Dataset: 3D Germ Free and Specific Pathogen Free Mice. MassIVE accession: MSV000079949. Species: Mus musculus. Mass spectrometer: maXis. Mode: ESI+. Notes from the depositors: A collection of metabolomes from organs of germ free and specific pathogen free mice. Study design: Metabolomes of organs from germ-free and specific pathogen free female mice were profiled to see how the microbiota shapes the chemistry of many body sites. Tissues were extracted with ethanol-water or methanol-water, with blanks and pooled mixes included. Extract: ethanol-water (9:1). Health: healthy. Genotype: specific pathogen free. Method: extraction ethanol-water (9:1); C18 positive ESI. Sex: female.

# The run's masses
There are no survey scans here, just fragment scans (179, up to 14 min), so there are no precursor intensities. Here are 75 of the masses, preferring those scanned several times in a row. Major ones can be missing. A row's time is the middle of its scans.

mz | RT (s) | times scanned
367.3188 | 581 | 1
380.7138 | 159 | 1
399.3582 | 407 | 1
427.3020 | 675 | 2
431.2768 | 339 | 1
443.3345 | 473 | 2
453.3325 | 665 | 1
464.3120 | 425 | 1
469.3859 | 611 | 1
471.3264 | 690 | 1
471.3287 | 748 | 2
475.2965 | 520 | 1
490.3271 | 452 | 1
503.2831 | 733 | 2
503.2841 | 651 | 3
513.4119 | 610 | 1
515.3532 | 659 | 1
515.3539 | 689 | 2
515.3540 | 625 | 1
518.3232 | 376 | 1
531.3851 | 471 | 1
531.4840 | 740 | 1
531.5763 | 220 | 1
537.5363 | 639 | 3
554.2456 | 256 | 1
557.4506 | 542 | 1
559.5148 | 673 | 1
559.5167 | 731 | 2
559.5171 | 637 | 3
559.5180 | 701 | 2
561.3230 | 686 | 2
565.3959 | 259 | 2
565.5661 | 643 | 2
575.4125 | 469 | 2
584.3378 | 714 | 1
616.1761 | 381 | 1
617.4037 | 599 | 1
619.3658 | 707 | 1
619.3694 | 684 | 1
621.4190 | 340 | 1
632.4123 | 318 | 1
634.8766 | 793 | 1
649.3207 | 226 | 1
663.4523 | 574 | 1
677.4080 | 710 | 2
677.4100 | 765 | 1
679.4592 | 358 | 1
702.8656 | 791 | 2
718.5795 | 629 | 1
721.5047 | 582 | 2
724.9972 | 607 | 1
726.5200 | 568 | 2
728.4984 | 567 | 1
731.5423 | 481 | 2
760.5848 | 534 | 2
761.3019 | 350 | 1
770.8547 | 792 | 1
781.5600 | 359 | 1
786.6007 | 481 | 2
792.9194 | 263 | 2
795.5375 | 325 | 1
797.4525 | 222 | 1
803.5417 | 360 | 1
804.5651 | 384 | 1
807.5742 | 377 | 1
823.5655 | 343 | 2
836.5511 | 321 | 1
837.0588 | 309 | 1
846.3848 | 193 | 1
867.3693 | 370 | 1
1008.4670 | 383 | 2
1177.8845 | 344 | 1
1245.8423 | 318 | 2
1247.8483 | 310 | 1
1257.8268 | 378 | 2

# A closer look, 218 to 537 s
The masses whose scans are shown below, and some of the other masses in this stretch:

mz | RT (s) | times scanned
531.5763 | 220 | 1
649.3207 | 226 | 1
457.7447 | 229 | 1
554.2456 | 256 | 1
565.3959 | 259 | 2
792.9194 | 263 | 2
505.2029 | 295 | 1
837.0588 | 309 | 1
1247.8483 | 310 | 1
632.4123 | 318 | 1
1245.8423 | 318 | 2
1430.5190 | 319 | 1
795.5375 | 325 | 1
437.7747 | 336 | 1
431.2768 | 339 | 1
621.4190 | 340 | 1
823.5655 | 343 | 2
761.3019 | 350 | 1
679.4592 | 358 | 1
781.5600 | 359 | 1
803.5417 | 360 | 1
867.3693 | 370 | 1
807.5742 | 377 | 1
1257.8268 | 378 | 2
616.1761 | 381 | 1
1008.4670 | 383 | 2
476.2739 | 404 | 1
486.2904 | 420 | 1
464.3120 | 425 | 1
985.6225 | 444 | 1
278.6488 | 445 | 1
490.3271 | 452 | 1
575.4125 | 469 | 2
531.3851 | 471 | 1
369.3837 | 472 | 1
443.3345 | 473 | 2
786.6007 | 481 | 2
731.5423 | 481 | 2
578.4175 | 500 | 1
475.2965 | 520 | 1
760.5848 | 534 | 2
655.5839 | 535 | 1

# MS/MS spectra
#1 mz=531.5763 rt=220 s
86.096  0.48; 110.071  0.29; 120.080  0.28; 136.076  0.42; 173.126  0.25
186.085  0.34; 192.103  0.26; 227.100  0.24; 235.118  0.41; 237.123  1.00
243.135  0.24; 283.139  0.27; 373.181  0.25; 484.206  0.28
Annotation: Small ions: 136.076 C8H10NO+, 86.096 C5H12N+. Commonly read as 136.076 (tyrosine immonium), 86.096 (leucine or isoleucine immonium), though other structures fit.

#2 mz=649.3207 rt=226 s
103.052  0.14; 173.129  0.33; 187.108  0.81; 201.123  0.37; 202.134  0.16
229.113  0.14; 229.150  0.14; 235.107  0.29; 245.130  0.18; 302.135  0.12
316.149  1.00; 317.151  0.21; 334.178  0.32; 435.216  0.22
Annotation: No confident match or formula.

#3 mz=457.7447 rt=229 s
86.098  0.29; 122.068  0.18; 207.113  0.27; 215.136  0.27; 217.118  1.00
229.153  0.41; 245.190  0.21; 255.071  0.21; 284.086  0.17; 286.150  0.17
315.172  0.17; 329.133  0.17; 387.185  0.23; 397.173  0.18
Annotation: Unassigned.

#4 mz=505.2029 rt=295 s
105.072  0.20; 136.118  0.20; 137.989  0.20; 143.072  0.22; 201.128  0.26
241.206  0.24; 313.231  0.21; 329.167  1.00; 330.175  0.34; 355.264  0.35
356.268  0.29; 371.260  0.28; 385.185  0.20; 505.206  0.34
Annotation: Unknown.

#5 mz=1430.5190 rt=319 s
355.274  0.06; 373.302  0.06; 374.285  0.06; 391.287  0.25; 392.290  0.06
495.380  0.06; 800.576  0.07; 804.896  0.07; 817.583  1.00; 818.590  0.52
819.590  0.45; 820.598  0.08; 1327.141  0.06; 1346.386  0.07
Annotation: Ion formula probably C65H84N13O18S3+. Some main peaks are unassigned, so the spectrum may be mixed.

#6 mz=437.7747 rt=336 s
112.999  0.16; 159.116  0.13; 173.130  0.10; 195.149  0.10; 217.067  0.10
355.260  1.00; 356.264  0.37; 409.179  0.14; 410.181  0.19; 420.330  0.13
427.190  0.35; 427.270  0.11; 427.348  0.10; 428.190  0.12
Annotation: Small ions: 159.116 C12H15+.

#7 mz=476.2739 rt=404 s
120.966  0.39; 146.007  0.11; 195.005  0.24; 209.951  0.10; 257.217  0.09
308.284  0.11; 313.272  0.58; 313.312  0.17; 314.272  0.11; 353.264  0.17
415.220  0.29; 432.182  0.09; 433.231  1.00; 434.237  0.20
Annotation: A weak lead: LPE 16:0, C21H44NO7P, [M+Na]+. Estimated probability 0.52.
Annotated peaks: 433.231 C19H39NaO7P+ loss of C2H5N; 415.220 C19H37NaO6P+ loss of C2H7NO; 313.312 C20H41O2+; 313.272 C19H37O3+

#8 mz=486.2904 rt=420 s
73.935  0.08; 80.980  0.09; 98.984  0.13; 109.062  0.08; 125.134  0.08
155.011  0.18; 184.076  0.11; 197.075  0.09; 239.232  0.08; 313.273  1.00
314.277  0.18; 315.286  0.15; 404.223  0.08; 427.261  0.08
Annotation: A weak lead: LPG 16:0, C22H45O9P, [M+H]+. The selected precursor is its M+1 isotope peak. Estimated probability 0.60.

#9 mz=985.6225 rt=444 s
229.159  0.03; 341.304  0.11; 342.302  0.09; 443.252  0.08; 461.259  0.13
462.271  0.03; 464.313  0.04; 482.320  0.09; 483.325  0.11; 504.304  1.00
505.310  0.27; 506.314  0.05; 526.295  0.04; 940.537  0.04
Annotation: Ion formula probably C46H96N2NaO14P2+. Estimated probability 0.78.
Annotated peaks: 342.302 C20H40NO3+

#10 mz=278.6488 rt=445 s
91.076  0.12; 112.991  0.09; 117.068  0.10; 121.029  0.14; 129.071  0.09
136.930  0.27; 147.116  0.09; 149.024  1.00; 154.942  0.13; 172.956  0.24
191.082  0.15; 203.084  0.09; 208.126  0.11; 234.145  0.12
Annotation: Unassigned.

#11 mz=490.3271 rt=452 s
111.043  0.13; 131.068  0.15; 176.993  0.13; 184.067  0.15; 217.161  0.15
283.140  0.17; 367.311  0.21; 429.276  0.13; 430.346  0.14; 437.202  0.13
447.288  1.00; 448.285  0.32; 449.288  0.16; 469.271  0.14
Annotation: Ion formula probably C23H50NNaO6P+. This scan alone may not settle the call.

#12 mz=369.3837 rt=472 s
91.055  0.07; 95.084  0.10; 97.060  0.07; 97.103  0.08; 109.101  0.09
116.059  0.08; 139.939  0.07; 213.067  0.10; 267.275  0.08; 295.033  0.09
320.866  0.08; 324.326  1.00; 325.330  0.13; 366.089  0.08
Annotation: C23H49N2O+; most likely C23H48N2O as [M+H]+. No structure assigned. Estimated probability 0.77.
Possible structures for C23H48N2O [M+H]+ (probability): 47% Stearamidopropyl dimethylamine, CCCCCCCCCCCCCCCCCC(=O)NCCCN(C)C; 19% N-[3-(dimethylamino)propyl]-16-methylheptadecanamide, CC(C)CCCCCCCCCCCCCCC(=O)NCCCN(C)C; 34% none of these
Annotated peaks: 324.326 C21H42NO+ loss of C2H7N; 109.101 C8H13+; 91.055 C7H7+

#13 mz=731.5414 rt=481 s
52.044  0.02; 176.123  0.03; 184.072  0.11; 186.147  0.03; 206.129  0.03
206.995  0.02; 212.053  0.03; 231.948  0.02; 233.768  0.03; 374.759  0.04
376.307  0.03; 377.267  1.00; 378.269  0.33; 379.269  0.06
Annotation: Ion formula C42H76NaO8+; adduct and structure open. This scan alone may not settle the call. Estimated probability 0.97.
Annotated peaks: 379.269 C19H39O7+

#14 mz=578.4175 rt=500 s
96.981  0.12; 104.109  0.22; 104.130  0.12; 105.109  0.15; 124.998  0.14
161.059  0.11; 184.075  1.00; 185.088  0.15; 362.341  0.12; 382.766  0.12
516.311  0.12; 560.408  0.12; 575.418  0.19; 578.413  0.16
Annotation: Probably LPC 22:1, C30H60NO7P, as [M+H]+. Some main peaks are unassigned, so the spectrum may be mixed.

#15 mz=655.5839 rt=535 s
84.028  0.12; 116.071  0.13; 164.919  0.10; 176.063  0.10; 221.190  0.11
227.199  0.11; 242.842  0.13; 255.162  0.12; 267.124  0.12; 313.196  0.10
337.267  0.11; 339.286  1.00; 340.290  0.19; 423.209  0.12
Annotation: Small ions: 116.071 C5H10NO2+.

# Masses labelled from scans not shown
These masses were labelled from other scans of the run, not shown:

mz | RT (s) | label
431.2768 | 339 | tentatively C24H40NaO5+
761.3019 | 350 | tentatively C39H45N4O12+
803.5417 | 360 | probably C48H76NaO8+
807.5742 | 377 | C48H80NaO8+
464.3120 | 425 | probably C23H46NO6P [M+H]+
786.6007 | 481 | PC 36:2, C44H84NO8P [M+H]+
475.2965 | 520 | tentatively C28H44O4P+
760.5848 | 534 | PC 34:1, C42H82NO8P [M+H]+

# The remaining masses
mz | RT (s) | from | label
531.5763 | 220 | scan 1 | unlabelled
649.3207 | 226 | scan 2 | unlabelled
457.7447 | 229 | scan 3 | unlabelled
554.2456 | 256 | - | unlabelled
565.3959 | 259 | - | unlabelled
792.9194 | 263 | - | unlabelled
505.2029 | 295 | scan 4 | unlabelled
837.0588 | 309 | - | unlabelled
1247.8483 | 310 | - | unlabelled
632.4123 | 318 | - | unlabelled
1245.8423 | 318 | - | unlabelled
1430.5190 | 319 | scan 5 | tentatively C65H84N13O18S3+ (the spectrum may be mixed)
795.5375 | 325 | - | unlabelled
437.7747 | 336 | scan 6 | unlabelled
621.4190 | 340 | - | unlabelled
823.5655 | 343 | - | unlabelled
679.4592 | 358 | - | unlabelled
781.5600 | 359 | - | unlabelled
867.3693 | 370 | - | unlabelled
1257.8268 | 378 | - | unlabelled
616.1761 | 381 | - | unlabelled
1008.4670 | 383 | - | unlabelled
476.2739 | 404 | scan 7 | tentatively LPE 16:0, C21H44NO7P [M+Na]+
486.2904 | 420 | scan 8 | perhaps an isotope peak of C22H46O9P+
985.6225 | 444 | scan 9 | tentatively C46H96N2NaO14P2+
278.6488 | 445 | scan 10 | unlabelled
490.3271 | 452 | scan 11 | tentatively C23H50NNaO6P+
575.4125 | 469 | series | probably an ethoxylated polymer, in a series 44.026 Da apart in neutral mass
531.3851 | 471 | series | probably an ethoxylated polymer, in a series 44.026 Da apart in neutral mass
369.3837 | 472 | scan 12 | probably C23H48N2O [M+H]+
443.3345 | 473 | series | probably an ethoxylated polymer, in a series 44.026 Da apart in neutral mass
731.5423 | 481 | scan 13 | probably C42H76NaO8+
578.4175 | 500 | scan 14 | likely LPC 22:1, C30H60NO7P [M+H]+ (the spectrum may be mixed)
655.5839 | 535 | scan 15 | unlabelled